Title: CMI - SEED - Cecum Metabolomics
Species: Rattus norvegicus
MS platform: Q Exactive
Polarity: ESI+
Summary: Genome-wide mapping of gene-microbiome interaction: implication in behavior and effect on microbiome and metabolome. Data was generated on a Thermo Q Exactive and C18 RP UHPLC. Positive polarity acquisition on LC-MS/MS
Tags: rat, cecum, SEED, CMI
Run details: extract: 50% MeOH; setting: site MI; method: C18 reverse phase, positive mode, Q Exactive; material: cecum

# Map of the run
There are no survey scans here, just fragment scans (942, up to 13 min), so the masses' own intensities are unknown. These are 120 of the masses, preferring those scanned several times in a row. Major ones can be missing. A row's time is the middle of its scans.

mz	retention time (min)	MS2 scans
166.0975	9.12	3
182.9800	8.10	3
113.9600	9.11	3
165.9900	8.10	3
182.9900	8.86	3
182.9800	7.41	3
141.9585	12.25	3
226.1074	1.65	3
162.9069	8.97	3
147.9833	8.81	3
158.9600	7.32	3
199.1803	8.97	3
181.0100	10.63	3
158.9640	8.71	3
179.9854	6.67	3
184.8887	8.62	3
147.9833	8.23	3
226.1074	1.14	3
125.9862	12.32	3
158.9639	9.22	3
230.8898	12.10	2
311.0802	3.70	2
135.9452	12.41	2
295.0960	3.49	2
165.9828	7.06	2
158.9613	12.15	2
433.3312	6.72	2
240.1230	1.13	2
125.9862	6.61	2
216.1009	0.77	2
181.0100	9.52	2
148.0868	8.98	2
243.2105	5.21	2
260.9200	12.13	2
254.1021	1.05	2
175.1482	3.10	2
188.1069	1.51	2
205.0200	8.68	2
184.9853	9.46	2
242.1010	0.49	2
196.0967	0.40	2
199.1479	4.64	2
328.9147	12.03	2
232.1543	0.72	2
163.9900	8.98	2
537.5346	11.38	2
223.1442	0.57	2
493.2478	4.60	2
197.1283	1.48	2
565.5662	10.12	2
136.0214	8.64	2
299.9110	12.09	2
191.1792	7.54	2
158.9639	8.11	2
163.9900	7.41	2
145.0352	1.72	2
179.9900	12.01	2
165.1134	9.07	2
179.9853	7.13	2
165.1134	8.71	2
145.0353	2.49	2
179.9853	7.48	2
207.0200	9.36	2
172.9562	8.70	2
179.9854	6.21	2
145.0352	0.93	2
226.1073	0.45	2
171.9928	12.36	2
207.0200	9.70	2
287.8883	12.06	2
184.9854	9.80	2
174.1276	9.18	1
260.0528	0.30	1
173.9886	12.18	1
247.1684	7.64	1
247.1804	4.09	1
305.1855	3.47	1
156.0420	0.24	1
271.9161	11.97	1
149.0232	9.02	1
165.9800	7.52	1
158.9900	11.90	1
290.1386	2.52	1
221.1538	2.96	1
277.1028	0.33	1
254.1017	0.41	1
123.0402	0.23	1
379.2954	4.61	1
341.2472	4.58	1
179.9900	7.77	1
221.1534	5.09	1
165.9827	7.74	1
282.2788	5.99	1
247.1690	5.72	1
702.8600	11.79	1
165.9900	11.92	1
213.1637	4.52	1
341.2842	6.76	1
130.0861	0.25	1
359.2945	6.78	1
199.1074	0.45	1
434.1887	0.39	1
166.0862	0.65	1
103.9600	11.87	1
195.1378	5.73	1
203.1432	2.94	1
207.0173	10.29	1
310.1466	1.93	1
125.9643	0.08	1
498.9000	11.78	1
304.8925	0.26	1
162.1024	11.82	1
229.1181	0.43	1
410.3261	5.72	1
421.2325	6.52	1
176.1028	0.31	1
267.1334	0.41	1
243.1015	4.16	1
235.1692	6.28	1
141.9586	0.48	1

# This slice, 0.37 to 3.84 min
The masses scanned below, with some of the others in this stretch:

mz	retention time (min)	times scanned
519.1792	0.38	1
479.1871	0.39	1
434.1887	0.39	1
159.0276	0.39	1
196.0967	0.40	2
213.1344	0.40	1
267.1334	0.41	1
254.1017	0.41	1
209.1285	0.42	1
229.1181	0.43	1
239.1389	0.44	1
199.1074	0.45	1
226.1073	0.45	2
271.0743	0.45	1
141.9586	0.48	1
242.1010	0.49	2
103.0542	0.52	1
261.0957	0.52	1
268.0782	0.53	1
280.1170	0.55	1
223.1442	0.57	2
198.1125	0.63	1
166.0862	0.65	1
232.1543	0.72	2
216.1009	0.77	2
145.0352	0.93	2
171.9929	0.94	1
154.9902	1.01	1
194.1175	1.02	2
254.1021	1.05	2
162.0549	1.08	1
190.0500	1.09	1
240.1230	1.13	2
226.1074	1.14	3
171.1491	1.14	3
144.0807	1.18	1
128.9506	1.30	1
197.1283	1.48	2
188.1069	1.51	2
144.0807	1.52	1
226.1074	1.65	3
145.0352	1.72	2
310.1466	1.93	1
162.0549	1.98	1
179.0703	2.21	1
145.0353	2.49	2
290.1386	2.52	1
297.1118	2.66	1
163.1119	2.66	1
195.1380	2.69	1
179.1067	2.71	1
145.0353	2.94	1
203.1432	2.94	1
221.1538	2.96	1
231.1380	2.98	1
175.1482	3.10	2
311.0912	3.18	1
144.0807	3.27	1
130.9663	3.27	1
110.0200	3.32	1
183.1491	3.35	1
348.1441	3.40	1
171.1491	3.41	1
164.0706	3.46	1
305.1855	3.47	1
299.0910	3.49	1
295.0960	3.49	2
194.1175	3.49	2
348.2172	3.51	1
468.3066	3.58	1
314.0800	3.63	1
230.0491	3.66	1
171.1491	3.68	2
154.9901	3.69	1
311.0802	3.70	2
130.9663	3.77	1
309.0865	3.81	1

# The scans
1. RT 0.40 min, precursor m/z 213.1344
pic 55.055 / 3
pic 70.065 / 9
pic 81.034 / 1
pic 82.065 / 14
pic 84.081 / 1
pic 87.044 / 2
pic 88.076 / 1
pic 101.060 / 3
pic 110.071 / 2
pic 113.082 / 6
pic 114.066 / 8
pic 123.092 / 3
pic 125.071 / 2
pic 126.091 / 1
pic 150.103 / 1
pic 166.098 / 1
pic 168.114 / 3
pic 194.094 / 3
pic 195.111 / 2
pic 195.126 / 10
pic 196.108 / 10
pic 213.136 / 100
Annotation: Composition C9H17N4O2+; not identified further.
Peaks: 55.055 C4H7+; 70.065 C4H8N+; 81.034 C5H5O+; 82.065 C5H8N+; 84.081 C5H10N+; 87.044 C4H7O2+; 88.076 C4H10NO+; 101.060 C5H9O2+; 110.071 C5H8N3+; 113.082 C4H9N4+; 114.066 C4H8N3O+ (loss of C5H9NO); 123.092 C7H11N2+ (loss of C2H6N2O2); 125.071 C6H9N2O+ (loss of C3H8N2O); 126.091 C7H12NO+ (loss of C2H5N3O); 150.103 C8H12N3+ (loss of CH5NO2); 166.098 C8H12N3O+ (loss of CH5NO); 168.114 C8H14N3O+ (loss of CH3NO); 196.108 C9H14N3O2+ (loss of NH3); 213.136 C9H17N4O2+ (precursor)

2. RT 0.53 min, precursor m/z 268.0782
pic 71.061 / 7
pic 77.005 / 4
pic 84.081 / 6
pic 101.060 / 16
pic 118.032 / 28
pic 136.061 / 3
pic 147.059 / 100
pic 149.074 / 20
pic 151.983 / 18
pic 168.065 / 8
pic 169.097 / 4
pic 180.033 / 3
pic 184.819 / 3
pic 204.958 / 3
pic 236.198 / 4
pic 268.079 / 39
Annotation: Likely formula C8H17N3O3S2 ([M+H]+, ion C8H18N3O3S2+).
Structure candidates for C8H17N3O3S2 [M+H]+, most likely first: 0.21 NCCC(=O)NCCSSCC(N)C(=O)O (in silico); 0.79 other
Peaks: 71.061 C3H7N2+; 77.005 C2H5OS+; 84.081 C5H10N+; 101.060 C5H9O2+; 118.032 C4H8NOS+; 147.059 C5H11N2OS+; 149.074 C5H13N2OS+; 151.983 C3H6NO2S2+; 169.097 C8H13N2O2+; 268.079 C8H18N3O3S2+ (precursor)

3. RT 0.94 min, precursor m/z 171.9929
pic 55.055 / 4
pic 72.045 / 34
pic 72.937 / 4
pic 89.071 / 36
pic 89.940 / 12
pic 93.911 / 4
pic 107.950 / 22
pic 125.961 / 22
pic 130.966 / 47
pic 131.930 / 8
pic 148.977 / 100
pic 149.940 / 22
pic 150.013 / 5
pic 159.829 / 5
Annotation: Reads as inorganic or metal-containing ion.

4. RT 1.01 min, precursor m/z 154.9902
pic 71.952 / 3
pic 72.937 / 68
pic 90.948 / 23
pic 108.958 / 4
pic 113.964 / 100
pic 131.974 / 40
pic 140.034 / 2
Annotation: Reads as inorganic or metal-containing ion.

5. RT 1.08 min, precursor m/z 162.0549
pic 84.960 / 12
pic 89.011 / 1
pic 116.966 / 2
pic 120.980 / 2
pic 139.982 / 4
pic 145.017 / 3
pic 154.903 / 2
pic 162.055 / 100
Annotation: Tentative composition C9H8NO2+.

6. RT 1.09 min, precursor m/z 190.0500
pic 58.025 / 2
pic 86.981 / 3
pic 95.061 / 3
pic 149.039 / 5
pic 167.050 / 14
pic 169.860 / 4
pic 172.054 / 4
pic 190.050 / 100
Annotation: Tentative composition C10H8NO3+. This scan alone may not settle the call.

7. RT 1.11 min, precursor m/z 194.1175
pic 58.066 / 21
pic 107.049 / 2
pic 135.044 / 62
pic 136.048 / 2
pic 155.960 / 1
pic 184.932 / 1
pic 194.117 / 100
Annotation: [M]+ of C11H16NO2; best candidate, uncertain: (4-carboxyphenyl)methyl-trimethylazanium, C[N+](C)(C)Cc1ccc(C(=O)O)cc1.
Structure candidates for C11H16NO2 [M]+, most likely first: 0.58 (4-carboxyphenyl)methyl-trimethylazanium, C[N+](C)(C)Cc1ccc(C(=O)O)cc1; 0.06 (3-carboxyphenyl)methyl-trimethylazanium, C[N+](C)(C)Cc1cccc(C(=O)O)c1; 0.36 other
Peaks: 58.066 C3H8N+; 135.044 C8H7O2+ (loss of C3H9N); 194.117 C11H16NO2+ (precursor)

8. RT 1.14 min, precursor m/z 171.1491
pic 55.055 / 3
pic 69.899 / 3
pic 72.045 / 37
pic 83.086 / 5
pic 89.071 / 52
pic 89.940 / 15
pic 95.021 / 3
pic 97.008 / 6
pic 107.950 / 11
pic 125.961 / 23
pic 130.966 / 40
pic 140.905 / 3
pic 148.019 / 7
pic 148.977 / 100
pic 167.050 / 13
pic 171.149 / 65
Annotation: Tentative composition C9H19N2O+. Some main peaks are unassigned, so the spectrum may be mixed.

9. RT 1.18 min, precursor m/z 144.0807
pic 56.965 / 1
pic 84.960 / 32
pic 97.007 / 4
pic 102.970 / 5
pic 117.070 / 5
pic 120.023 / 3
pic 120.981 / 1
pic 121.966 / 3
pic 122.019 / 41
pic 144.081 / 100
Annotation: Tentative composition C10H10N+. This spectrum alone may not be enough to confirm it.

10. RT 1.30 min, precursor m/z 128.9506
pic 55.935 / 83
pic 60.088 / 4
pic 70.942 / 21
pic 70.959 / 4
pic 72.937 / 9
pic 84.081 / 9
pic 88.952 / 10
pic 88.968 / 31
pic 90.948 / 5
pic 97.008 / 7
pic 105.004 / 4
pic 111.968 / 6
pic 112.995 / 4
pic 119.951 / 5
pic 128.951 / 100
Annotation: Reads as inorganic or metal-containing ion.

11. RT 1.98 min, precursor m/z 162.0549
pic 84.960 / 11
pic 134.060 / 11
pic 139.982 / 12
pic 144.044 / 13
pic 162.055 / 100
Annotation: Likely formula C9H7NO2 ([M+H]+, ion C9H8NO2+).
Structure candidates for C9H7NO2 [M+H]+, most likely first: 0.31 Quinoline-4,8-diol, Oc1ccnc2c(O)cccc12; 0.14 6H-1,5-benzoxazepin-7-one, O=C1C=CC2=C(C1)N=CC=CO2; 0.06 7-hydroxy-1H-quinolin-2-one, O=c1ccc2ccc(O)cc2[nH]1; 0.49 other
Peaks: 134.060 C8H8NO+ (loss of CO); 144.044 C9H6NO+ (loss of H2O); 162.055 C9H8NO2+ (precursor)

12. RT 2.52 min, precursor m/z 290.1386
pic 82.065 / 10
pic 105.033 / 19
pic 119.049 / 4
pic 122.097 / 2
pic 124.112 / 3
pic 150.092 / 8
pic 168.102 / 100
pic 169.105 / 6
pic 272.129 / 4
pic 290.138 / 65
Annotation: [M+H]+ of Benzoylecgonine (C16H19NO4); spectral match. C1(C(=O)O)C(OC(=O)c2ccccc2)CC2CCC1N2C Stereochemistry is not determined.
Peaks: 82.065 C5H8N+; 105.033 C7H5O+ benzoyl; 119.049 C8H7O+; 122.097 C8H12N+; 124.112 C8H14N+; 150.092 C9H12NO+; 168.102 C9H14NO2+; 290.138 C16H20NO4+ (precursor)

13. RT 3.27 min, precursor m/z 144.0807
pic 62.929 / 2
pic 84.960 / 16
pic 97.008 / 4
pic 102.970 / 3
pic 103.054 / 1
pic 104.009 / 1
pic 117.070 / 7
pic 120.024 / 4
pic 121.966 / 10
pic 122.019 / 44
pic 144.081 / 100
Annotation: Composition C10H10N+; not identified further. May be an in-source fragment.

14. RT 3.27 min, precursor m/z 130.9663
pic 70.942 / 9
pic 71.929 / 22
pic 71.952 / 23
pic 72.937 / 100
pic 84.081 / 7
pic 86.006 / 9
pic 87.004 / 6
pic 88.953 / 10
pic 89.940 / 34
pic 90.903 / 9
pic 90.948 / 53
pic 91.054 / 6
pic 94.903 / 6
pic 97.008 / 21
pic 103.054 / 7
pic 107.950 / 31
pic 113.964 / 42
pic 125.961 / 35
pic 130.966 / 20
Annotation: Reads as inorganic or metal-containing ion.

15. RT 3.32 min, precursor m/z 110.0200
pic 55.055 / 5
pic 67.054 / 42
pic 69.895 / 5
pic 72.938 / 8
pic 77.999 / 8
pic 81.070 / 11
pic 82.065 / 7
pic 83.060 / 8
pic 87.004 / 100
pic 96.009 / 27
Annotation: Reads as inorganic or metal-containing ion. This scan alone may not settle the call.

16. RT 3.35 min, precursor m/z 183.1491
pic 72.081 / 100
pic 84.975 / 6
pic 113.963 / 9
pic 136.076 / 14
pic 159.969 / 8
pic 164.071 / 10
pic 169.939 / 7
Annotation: Likely formula C10H18N2O ([M+H]+, ion C10H19N2O+).
Peaks: 72.081 C4H10N+

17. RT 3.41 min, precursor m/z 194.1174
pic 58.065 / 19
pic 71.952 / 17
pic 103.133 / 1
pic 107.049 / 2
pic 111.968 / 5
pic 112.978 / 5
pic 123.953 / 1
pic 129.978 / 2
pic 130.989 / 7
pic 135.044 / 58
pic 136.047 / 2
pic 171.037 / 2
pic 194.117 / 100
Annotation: Likely formula C11H16NO2 ([M]+, ion C11H16NO2+).
Structure candidates for C11H16NO2 [M]+, most likely first: 0.48 (4-carboxyphenyl)methyl-trimethylazanium, C[N+](C)(C)Cc1ccc(C(=O)O)cc1; 0.03 (3-carboxyphenyl)methyl-trimethylazanium, C[N+](C)(C)Cc1cccc(C(=O)O)c1; 0.49 other
Peaks: 58.065 C3H8N+; 135.044 C8H7O2+ (loss of C3H9N); 194.117 C11H16NO2+ (precursor)

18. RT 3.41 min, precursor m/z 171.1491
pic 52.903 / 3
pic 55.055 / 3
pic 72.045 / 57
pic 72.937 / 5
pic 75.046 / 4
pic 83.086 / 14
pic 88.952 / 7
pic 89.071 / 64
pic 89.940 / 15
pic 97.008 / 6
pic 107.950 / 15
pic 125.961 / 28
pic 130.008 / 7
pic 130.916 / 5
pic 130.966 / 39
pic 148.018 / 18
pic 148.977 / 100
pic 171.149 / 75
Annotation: Tentative composition C9H19N2O+.

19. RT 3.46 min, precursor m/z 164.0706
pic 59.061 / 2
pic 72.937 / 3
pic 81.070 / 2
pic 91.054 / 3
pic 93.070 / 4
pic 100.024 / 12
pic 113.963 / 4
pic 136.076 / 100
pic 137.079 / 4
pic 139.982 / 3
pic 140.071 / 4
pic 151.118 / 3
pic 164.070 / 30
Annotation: Composition C9H10NO2+; not identified further. This scan alone may not settle the call.
Structure candidates for C9H11NO3 [M+H-H2O]+, most likely first: 0.27 Tyrosine, NC(Cc1ccc(O)cc1)C(=O)O; 0.73 other
Peaks: 136.076 C8H10NO+ (loss of CO); 164.070 C9H10NO2+ (precursor)

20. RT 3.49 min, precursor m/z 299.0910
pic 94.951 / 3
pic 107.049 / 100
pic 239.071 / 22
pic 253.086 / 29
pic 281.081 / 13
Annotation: Likely formula C17H14O5 ([M+H]+, ion C17H15O5+).
Structure candidates for C17H14O5 [M+H]+, most likely first: 0.49 O=C1C=C(c2ccc(O)cc2O)C(Cc2ccc(O)cc2)O1; 0.04 O=C(O)C=C1c2ccc(O)cc2OC1Cc1ccc(O)cc1; 0.03 O=C1OC(Cc2ccc(O)cc2)C(c2ccc(O)cc2)=C1O; 0.44 other
Peaks: 107.049 C7H7O+; 239.071 C15H11O3+ (loss of C2H4O2); 253.086 C16H13O3+ (loss of CH2O2); 281.081 C17H13O4+ (loss of H2O)

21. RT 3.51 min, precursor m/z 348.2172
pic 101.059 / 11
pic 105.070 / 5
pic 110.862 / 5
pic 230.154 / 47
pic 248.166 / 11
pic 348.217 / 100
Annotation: Composition C20H30NO4+; not identified further. This scan alone may not settle the call.
Peaks: 101.059 C5H9O2+; 105.070 C8H9+; 230.154 C15H20NO+; 348.217 C20H30NO4+ (precursor)

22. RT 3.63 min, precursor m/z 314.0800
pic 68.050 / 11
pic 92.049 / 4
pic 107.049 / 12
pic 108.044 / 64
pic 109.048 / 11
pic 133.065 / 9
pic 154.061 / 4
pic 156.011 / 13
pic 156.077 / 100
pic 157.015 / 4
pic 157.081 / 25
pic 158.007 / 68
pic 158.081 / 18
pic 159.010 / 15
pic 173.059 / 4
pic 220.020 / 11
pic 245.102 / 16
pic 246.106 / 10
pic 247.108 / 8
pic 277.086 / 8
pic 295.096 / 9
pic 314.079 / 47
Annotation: Small ions: 158.081 C7H12NO3+, 156.077 C6H10N3O2+, 108.044 C6H6NO+, 107.049 C7H7O+, 68.050 C4H6N+.

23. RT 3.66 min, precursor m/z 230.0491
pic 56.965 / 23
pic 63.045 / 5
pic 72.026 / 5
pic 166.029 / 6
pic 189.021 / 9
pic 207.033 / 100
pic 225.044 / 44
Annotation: Reads as siloxane background ion.

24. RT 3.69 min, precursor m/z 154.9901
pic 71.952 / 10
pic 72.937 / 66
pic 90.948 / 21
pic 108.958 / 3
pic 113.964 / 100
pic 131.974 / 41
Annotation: Reads as inorganic or metal-containing ion.

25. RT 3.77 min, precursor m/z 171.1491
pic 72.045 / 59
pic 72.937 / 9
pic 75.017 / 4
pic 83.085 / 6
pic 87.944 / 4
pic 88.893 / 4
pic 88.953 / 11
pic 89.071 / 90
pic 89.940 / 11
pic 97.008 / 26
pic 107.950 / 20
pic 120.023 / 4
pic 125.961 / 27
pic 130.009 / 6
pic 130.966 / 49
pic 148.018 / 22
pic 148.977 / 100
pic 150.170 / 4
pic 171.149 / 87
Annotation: Tentative composition C9H19N2O+.

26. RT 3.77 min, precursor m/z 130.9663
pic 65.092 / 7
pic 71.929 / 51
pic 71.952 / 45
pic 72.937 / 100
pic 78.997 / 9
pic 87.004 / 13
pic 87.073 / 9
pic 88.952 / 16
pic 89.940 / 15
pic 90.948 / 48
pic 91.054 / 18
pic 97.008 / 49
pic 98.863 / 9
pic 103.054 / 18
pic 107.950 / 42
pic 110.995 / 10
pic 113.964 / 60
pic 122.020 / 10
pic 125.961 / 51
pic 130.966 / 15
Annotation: Reads as inorganic or metal-containing ion.

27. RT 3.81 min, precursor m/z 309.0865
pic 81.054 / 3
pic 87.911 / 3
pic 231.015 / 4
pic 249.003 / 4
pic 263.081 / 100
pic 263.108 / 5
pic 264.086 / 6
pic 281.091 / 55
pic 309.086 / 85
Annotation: Likely Flazin, O=C(O)c1cc2c([nH]c3ccccc32)c(-c2ccc(CO)o2)n1 (C17H12N2O4, [M+H]+).
Structure candidates for C17H12N2O4 [M+H]+, most likely first: 0.75 Flazin, O=C(O)c1cc2c([nH]c3ccccc32)c(-c2ccc(CO)o2)n1; 0.25 other
Peaks: 263.081 C16H11N2O2+ (loss of CH2O2); 281.091 C16H13N2O3+ (loss of CO); 309.086 C17H13N2O4+ (precursor)

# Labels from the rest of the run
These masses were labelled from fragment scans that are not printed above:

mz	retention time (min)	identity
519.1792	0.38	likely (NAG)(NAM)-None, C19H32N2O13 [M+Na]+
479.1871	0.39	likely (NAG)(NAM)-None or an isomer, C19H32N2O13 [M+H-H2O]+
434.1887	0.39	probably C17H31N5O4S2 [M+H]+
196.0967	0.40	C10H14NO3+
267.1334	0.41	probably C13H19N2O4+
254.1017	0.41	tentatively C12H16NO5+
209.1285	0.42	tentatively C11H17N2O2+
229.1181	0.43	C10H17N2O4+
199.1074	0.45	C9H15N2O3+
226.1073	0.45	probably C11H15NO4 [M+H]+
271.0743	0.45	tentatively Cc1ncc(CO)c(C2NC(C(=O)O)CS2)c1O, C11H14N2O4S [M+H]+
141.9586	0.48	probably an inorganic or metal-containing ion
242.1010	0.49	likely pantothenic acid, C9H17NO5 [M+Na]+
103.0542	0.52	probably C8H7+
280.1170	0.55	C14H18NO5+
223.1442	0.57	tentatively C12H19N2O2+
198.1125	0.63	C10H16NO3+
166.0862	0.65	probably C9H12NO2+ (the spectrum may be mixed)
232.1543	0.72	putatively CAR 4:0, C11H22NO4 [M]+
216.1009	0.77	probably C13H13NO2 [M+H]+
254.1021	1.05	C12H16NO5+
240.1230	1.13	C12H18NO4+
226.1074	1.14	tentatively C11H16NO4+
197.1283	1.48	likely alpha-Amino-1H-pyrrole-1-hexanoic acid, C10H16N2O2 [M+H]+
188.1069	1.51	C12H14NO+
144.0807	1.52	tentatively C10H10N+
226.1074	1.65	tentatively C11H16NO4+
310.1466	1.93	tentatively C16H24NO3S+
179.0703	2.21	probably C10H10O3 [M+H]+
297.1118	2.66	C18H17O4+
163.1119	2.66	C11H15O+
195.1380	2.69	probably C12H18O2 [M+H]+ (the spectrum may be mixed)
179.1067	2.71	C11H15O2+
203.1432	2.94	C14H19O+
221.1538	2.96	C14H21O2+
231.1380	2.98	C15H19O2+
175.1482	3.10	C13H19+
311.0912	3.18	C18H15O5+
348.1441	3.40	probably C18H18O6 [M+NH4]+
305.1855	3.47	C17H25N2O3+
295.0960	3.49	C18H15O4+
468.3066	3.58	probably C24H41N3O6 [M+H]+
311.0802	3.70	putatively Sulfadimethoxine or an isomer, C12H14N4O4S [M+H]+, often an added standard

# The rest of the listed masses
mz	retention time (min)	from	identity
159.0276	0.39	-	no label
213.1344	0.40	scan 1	C9H17N4O2+
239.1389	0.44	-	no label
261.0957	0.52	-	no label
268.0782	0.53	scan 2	probably C8H17N3O3S2 [M+H]+
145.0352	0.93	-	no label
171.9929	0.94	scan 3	probably an inorganic or metal-containing ion
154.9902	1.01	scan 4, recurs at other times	probably an inorganic or metal-containing ion (perhaps background, or a peak's tail)
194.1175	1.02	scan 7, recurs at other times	tentatively (4-carboxyphenyl)methyl-trimethylazanium, C11H16NO2 [M]+, usually a lab contaminant (perhaps background, or a peak's tail)
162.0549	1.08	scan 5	tentatively C9H8NO2+
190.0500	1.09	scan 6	tentatively C10H8NO3+
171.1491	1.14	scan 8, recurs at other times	tentatively C9H19N2O+ (the spectrum may be mixed) (perhaps background, or a peak's tail)
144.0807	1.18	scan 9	tentatively C10H10N+
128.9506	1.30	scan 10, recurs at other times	probably an inorganic or metal-containing ion (perhaps background, or a peak's tail)
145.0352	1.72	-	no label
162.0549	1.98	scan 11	probably C9H7NO2 [M+H]+
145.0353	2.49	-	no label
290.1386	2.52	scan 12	putatively Benzoylecgonine, C16H19NO4 [M+H]+
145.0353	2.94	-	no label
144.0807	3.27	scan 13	probably C10H10N+
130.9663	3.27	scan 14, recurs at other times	probably an inorganic or metal-containing ion (perhaps background, or a peak's tail)
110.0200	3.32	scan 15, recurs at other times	probably an inorganic or metal-containing ion (perhaps background, or a peak's tail)
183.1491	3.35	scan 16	probably C10H18N2O [M+H]+
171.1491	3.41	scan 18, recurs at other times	tentatively C9H19N2O+ (perhaps background, or a peak's tail)
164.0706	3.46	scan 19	probably C9H10NO2+
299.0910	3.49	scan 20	probably C17H14O5 [M+H]+
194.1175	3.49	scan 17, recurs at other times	probably C11H16NO2 [M]+ (perhaps background, or a peak's tail)
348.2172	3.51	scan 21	probably C20H30NO4+
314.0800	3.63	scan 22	no label
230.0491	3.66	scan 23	probably a siloxane background ion
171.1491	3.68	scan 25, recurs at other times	tentatively C9H19N2O+ (perhaps background, or a peak's tail)
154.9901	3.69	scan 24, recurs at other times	probably an inorganic or metal-containing ion (perhaps background, or a peak's tail)
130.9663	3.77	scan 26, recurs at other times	probably an inorganic or metal-containing ion (perhaps background, or a peak's tail)
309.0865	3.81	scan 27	likely Flazin, C17H12N2O4 [M+H]+